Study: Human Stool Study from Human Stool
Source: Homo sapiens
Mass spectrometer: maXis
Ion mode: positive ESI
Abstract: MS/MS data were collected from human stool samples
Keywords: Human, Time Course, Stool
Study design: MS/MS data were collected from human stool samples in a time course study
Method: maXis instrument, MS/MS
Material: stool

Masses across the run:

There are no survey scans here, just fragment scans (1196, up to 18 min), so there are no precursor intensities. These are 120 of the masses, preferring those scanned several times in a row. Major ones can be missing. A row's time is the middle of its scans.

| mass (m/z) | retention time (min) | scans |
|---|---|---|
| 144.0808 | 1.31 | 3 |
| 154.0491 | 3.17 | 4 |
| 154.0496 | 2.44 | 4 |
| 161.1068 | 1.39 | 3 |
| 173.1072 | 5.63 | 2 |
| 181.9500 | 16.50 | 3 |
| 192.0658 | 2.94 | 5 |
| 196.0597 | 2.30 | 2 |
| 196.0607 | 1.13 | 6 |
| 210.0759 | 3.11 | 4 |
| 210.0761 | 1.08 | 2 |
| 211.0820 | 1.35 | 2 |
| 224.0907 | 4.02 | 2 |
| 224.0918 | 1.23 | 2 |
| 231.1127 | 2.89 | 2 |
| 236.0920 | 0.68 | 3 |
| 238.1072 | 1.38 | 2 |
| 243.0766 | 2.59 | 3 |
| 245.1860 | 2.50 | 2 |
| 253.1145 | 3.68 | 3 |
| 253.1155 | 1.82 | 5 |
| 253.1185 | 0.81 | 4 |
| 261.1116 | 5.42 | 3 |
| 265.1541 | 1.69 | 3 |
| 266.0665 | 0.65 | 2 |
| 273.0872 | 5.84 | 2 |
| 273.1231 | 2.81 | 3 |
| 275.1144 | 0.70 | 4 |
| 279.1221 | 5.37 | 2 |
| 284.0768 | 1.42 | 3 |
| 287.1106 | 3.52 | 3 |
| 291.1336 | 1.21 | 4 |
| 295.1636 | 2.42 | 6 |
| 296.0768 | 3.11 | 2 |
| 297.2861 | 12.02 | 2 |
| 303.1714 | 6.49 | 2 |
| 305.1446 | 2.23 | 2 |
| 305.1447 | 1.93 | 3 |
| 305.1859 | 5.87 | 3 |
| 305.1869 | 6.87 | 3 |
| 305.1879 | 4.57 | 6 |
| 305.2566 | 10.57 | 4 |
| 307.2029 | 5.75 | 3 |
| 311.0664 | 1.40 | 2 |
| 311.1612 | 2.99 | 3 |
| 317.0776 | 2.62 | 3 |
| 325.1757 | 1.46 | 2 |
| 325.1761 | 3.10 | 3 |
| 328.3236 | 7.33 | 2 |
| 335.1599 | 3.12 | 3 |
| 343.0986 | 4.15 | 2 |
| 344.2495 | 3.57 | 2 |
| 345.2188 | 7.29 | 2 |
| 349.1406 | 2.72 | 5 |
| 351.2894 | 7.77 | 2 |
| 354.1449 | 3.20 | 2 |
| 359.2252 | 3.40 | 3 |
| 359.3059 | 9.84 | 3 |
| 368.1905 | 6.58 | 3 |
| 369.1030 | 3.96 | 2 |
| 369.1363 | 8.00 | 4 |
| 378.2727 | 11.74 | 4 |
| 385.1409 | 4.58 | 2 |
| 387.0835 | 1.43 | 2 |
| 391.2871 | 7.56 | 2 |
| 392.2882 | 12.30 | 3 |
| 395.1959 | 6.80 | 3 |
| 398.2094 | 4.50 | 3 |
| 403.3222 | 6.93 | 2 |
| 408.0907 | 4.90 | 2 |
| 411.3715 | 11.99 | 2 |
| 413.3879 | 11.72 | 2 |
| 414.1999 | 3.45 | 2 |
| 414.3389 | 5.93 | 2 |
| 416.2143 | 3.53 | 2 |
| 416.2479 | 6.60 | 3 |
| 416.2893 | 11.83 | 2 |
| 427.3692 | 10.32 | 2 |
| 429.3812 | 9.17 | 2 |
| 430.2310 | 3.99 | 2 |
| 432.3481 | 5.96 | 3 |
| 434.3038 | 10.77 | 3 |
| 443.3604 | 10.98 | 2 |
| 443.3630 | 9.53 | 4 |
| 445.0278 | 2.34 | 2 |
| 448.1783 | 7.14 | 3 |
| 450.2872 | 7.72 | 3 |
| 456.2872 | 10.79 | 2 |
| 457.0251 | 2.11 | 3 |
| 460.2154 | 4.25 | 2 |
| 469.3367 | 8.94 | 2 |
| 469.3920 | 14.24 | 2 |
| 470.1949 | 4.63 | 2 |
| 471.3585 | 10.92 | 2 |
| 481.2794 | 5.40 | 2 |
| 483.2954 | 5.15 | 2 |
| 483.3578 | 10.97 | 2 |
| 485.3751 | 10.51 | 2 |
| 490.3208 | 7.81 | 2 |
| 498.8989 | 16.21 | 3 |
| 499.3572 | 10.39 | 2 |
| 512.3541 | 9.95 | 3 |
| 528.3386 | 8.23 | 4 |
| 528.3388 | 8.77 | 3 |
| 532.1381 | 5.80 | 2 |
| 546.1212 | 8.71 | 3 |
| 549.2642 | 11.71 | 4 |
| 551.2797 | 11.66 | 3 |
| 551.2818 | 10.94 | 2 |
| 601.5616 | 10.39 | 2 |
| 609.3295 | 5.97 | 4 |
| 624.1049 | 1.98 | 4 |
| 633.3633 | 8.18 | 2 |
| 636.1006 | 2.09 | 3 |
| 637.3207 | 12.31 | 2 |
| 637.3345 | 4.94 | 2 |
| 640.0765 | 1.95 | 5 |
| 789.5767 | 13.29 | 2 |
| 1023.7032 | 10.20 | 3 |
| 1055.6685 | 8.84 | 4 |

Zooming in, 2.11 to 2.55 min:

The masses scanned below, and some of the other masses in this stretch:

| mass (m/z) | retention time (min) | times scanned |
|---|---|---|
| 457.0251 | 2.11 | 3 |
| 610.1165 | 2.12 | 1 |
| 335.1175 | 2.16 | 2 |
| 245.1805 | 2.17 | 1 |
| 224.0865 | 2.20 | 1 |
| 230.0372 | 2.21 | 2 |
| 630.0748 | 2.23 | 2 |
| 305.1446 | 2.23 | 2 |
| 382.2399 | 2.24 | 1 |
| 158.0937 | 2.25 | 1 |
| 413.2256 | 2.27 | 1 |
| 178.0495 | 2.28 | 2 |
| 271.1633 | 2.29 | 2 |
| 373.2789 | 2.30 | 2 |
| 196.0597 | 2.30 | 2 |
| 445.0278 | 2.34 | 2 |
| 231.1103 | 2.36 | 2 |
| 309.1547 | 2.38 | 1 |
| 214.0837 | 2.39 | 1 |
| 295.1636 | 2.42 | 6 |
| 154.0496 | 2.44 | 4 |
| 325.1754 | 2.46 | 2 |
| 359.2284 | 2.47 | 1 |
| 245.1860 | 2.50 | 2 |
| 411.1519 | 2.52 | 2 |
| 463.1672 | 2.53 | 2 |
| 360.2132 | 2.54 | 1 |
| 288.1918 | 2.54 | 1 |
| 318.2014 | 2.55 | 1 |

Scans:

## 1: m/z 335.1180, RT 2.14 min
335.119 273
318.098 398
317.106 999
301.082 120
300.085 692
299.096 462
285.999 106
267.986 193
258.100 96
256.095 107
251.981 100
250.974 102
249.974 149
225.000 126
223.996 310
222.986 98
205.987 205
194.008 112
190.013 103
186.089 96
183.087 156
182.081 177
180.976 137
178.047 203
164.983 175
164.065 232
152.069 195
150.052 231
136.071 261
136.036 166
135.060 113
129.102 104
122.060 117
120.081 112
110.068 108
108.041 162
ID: Losses from the precursor: H2O to 317.106, 2 H2O to 299.096.

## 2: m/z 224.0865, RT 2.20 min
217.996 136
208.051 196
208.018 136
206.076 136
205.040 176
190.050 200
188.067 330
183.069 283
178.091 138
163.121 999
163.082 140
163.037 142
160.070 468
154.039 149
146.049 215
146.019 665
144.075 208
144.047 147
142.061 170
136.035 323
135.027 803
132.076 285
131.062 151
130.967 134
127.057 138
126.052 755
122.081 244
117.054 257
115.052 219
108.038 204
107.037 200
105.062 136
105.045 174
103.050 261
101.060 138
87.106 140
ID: Losses from the precursor: H2O to 206.076, 2 H2O to 188.067, CH2O2 + H2O to 160.070. Fragments with one fitting formula: 117.054 C5H9O3+.

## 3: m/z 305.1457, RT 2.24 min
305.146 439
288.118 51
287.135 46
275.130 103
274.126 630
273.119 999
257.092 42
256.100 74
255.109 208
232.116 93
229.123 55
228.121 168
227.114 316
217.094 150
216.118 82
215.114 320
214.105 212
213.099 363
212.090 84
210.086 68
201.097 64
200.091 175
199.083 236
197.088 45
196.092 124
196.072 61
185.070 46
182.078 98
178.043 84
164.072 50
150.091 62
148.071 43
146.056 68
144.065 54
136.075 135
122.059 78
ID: Losses from the precursor: CH4O to 273.119. Ranked ion formulas (unconfirmed): C11H21N4O6+, score 0.74. If right, neutral C11H20N4O6, [M+H]+. If C11H21N4O6+: fragments: 288.118 C11H18N3O6+, 287.135 C11H19N4O5+, 273.119 C10H17N4O5+, 255.109 C10H15N4O4+, 232.116 C10H18NO5+, 227.114 C9H15N4O3+, 217.094 C7H13N4O4+, 215.114 C8H15N4O3+, 213.099 C8H13N4O3+, 210.086 C9H12N3O3+, 200.091 C9H14NO4+, 199.083 C7H11N4O3+, 197.088 C4H13N4O5+, 196.092 C5H14N3O5+, 196.072 C8H10N3O3+, 182.078 C4H12N3O5+, 164.072 C9H10NO2+, 150.091 C9H12NO+, 148.071 C4H10N3O3+, 146.056 C4H8N3O3+, 144.065 C6H10NO3+, 136.075 C8H10NO+, 122.059 C7H8NO+.

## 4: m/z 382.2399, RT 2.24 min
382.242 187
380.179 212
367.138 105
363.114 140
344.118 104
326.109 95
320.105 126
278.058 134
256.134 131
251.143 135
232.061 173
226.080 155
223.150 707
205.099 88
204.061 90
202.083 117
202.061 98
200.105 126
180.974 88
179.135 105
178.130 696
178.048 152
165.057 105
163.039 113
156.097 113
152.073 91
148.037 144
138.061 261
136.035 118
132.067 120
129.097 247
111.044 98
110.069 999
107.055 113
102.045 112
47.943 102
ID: Tentative composition C18H32N5O4+. A better scan would help confirm this.
Ranked candidates for C18H31N5O4 [M+H]+: CC(C)CC(NC(=O)C(CC(C)C)NC(=O)C(N)Cc1cnc[nH]1)C(=O)O, p=9%; CCC(C)C(NC(=O)C(NC(=O)C(N)Cc1cnc[nH]1)C(C)CC)C(=O)O, p=9%; CC(C)CC(N)C(=O)NC(Cc1cnc[nH]1)C(=O)NC(CC(C)C)C(=O)O, p=8%; CCC(C)C(NC(=O)C(N)Cc1cnc[nH]1)C(=O)NC(CC(C)C)C(=O)O, p=7%; CCC(C)C(NC(=O)C(Cc1cnc[nH]1)NC(=O)C(N)CC(C)C)C(=O)O, p=5%; other, p=62%
Peak formulas, by exact mass: m/z 382.242 C18H32N5O4+ (precursor); m/z 256.134 C16H18NO2+; m/z 226.080 C9H12N3O4+; m/z 202.083 C7H12N3O4+; m/z 202.061 C10H8N3O2+; m/z 178.130 C5H16N5O2+; m/z 163.039 C9H7O3+; m/z 148.037 C3H6N3O4+; m/z 132.067 C5H10NO3+; m/z 111.044 C6H7O2+

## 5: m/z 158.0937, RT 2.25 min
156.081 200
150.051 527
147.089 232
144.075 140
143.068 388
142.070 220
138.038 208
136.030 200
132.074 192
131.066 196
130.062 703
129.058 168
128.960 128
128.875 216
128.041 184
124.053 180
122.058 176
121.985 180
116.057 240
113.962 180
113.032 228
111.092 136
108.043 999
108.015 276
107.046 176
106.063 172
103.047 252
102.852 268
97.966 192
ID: Losses from the precursor: C2H4 to 130.062.

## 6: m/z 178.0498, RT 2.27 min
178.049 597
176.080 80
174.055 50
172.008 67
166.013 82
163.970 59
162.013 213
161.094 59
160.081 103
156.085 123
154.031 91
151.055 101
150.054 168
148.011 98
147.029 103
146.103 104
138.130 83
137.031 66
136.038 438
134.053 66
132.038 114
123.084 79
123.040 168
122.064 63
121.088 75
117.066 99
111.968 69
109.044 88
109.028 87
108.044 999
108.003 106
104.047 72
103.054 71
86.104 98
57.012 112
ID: C9H8NO3+; most likely C9H7NO3 as [M+H]+. No structure assigned.
Ranked candidates for C9H9NO4 [M+H-H2O]+: N-Acetyl Mesalazine, CC(=O)Nc1ccc(O)c(C(=O)O)c1, p=19%; other, p=81%
Peak formulas, by exact mass: m/z 178.049 C9H8NO3+ (precursor); m/z 150.054 C8H8NO2+ (loss of CO); m/z 136.038 C7H6NO2+ (loss of C2H2O); m/z 109.028 C6H5O2+ (loss of C3H3NO); m/z 108.044 C6H6NO+ (loss of C3H2O2); m/z 103.054 C8H7+ (loss of CHNO3)

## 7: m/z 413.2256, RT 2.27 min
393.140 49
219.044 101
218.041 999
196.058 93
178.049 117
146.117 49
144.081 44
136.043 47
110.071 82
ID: Not annotated.

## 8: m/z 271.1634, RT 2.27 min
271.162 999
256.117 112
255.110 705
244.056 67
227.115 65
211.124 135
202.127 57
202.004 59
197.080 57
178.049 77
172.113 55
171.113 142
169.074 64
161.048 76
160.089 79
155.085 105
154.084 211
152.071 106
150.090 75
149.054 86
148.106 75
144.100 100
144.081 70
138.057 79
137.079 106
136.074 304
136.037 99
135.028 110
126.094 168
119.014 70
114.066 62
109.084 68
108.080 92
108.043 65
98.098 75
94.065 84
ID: Fragments with one fitting formula: 148.106 C5H14N3O2+, 98.098 C6H12N+.

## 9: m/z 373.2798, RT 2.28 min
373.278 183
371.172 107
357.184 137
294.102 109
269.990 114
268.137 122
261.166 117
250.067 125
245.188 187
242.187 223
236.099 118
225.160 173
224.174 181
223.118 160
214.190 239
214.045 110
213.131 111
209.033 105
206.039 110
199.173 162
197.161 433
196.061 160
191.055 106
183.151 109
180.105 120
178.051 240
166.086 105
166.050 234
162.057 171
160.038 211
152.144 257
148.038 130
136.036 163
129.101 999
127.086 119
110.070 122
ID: Fragments with one fitting formula: 152.144 C10H18N+.

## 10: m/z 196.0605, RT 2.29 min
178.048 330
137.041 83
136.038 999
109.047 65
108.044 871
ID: C9H9NO4, [M+H]+: N-Acetyl Mesalazine or an isomer (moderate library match). CC(=O)Nc1ccc(O)c(C(=O)O)c1.
Peak formulas, by exact mass: m/z 178.048 C9H8NO3+ (loss of H2O); m/z 136.038 C7H6NO2+ (loss of C2H4O2); m/z 108.044 C6H6NO+ (loss of C3H4O3)

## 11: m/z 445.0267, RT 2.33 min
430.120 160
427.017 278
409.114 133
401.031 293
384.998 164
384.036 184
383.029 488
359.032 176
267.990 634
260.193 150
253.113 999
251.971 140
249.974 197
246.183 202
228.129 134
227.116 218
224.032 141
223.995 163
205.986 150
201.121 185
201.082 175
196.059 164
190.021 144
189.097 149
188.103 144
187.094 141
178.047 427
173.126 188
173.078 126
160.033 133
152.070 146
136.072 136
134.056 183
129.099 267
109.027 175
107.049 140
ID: Losses from the precursor: H2O to 427.017.

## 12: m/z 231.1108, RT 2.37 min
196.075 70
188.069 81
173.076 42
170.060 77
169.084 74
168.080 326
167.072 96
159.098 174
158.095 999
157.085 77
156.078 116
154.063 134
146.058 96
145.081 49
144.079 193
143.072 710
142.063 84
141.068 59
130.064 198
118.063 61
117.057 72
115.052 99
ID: Likely Tetrahydroharman-3-carboxylic acid, CC1NC(C(=O)O)Cc2c1[nH]c1ccccc21 (C13H14N2O2, [M+H]+). Much of the strong signal is not assigned to this ion.

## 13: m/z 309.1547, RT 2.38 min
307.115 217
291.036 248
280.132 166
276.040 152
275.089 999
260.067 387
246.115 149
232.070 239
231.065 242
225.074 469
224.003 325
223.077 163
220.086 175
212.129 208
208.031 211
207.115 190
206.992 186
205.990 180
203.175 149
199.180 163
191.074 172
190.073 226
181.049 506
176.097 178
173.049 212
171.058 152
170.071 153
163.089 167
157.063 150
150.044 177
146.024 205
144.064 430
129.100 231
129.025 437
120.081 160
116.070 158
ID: Fragments with one fitting formula: 116.070 C5H10NO2+.

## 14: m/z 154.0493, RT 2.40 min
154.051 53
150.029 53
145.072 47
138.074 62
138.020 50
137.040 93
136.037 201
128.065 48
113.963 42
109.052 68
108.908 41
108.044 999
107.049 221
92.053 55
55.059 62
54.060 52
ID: C7H8NO3+; most likely C7H7NO3 as [M+H]+. No structure assigned. A better scan would help confirm this.
Ranked candidates for C7H7NO3 [M+H]+: 5-Aminosalicylic acid, Nc1ccc(O)c(C(=O)O)c1, p=15%; O=C1C=CC(CO)=CC1=NO, p=8%; 2-Amino-5-hydroxybenzoic acid, Nc1ccc(O)cc1C(=O)O, p=8%; 3-Hydroxyanthranilic acid, Nc1c(O)cccc1C(=O)O, p=7%; 4-methyl-2-nitrophenol, Cc1ccc(O)c([N+](=O)[O-])c1, p=5%; other, p=57%
Peak formulas, by exact mass: m/z 154.051 C7H8NO3+ (precursor); m/z 138.020 C6H4NO3+ (loss of CH4); m/z 108.044 C6H6NO+ (loss of CH2O2)

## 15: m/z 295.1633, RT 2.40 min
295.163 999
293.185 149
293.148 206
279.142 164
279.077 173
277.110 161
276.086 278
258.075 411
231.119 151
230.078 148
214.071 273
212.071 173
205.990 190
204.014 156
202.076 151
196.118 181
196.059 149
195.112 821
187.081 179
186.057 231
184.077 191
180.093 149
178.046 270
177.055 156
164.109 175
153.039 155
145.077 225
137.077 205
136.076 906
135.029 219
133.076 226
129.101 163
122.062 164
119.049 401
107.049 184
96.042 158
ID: Ion formula C15H23N2O4+; adduct and structure open. A better scan would help confirm this.

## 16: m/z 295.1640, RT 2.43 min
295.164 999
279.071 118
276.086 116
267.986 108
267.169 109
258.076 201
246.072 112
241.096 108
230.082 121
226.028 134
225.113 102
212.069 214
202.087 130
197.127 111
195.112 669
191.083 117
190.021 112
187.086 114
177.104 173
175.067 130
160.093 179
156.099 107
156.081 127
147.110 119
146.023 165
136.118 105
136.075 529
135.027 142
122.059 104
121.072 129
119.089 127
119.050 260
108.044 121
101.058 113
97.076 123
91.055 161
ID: [M+H]+ of C15H22N2O4; probably H-Tyr-Leu-OH, CC(C)CC(NC(=O)C(N)Cc1ccc(O)cc1)C(=O)O or a near isomer. Likely class: Carboxylic acids and derivatives. A better scan would help confirm this.
Peak formulas, by exact mass: m/z 295.164 C15H23N2O4+ (precursor); m/z 267.169 C14H23N2O3+ (loss of CO); m/z 225.113 C12H17O4+ (loss of C3H6N2); m/z 202.087 C12H12NO2+; m/z 197.127 C10H17N2O2+ (loss of C5H6O2); m/z 195.112 C10H15N2O2+; m/z 191.083 C10H11N2O2+; m/z 177.104 C10H13N2O+; m/z 156.081 C11H10N+; m/z 136.075 C8H10NO+; m/z 122.059 C7H8NO+; m/z 119.050 C8H7O+; m/z 108.044 C6H6NO+; m/z 101.058 C5H9O2+; m/z 97.076 C5H9N2+; m/z 91.055 C7H7+

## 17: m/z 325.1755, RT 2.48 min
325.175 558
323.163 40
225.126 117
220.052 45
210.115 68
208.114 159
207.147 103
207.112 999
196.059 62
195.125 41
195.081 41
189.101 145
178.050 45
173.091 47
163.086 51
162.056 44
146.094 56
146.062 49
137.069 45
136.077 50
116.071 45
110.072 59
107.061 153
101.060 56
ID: Tentative composition C16H25N2O5+.
Peak formulas, by exact mass: m/z 325.175 C16H25N2O5+ (precursor); m/z 207.112 C11H15N2O2+; m/z 196.059 C9H10NO4+; m/z 195.125 C8H19O5+; m/z 195.081 C14H11O+; m/z 189.101 C11H13N2O+; m/z 178.050 C9H8NO3+; m/z 173.091 C7H13N2O3+; m/z 163.086 C9H11N2O+; m/z 162.056 C9H8NO2+; m/z 146.062 C9H8NO+; m/z 136.077 C8H10NO+; m/z 116.071 C5H10NO2+; m/z 107.061 C6H7N2+; m/z 101.060 C5H9O2+

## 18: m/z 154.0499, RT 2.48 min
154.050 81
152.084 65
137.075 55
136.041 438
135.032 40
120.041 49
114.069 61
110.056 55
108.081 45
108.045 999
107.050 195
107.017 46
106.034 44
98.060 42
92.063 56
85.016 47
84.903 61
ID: C7H8NO3+; most likely C7H7NO3 as [M+H]+. No structure assigned.
Ranked candidates for C7H7NO3 [M+H]+: 5-Aminosalicylic acid, Nc1ccc(O)c(C(=O)O)c1, p=28%; O=C1C=CC(CO)=CC1=NO, p=10%; 2-Amino-5-hydroxybenzoic acid, Nc1ccc(O)cc1C(=O)O, p=9%; 3-Hydroxyanthranilic acid, Nc1c(O)cccc1C(=O)O, p=4%; 3-aminosalicylic acid, Nc1cccc(C(=O)O)c1O, p=4%; other, p=45%
Peak formulas, by exact mass: m/z 154.050 C7H8NO3+ (precursor); m/z 136.041 C7H6NO2+ (loss of H2O); m/z 108.045 C6H6NO+ (loss of CH2O2); m/z 98.060 C5H8NO+ (loss of C2O2)

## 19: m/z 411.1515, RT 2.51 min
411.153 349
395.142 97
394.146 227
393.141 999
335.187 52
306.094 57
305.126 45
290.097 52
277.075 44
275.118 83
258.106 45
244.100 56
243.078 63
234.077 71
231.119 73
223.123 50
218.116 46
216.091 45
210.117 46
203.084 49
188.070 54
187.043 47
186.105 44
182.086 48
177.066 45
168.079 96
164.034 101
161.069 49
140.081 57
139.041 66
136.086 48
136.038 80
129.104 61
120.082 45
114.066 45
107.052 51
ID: Losses from the precursor: H2O to 393.141. Ranked ion formulas (unconfirmed): C20H22F3N2O4+, score 0.72; C17H23N4O8+, score 0.22. If right, neutral C20H21F3N2O4, [M+H]+. If C20H22F3N2O4+: assigned product ions: 393.141 C20H20F3N2O3+, 234.077 C12H12NO4+, 139.041 C4H8FO4+, 129.104 C6H13N2O+, 107.052 C4H8FO2+.

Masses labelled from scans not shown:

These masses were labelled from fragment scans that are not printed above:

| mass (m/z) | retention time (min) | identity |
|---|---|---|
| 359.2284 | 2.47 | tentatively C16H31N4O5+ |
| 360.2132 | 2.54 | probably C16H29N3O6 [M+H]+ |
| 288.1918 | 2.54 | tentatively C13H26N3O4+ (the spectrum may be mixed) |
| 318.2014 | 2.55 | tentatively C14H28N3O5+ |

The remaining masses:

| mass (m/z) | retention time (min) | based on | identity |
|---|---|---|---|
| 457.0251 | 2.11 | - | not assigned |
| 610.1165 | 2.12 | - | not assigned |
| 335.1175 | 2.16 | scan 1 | not assigned |
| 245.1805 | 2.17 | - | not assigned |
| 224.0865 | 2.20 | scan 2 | not assigned |
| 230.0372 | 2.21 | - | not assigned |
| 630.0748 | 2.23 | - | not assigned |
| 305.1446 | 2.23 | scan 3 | not assigned |
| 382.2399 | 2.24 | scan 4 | tentatively C18H32N5O4+ |
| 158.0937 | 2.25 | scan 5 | not assigned |
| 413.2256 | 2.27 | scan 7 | not assigned |
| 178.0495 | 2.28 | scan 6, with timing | probably [M+H-H2O]+ of the molecule that gives 196.0597 (tentatively N-Acetyl Mesalazine or an isomer) |
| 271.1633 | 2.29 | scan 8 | not assigned |
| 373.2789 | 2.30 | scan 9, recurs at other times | not assigned (perhaps background, or a peak's tail) |
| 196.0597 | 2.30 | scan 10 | tentatively N-Acetyl Mesalazine or an isomer, C9H9NO4 [M+H]+ |
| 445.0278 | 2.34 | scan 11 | not assigned |
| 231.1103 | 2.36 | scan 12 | likely Tetrahydroharman-3-carboxylic acid, C13H14N2O2 [M+H]+ (the spectrum may be mixed) |
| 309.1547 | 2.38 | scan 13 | not assigned |
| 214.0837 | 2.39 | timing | probably [M+H-NH3]+ of the molecule that gives 231.1103 (likely Tetrahydroharman-3-carboxylic acid) |
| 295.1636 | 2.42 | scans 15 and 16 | likely H-Tyr-Leu-OH or an isomer, C15H22N2O4 [M+H]+ |
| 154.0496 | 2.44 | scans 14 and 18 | probably C7H7NO3 [M+H]+ |
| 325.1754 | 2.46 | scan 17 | tentatively C16H25N2O5+ |
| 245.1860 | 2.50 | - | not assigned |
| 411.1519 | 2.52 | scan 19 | not assigned |
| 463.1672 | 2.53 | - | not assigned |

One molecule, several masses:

- At 2.30 min, 2 masses probably come from one molecule, tentatively N-Acetyl Mesalazine or an isomer (C9H9NO4): 196.0597 [M+H]+ and 178.0495 [M+H-H2O]+.
- At 2.36 min, 2 masses probably come from one molecule, likely Tetrahydroharman-3-carboxylic acid (C13H14N2O2): 231.1103 [M+H]+ and 214.0837 [M+H-NH3]+.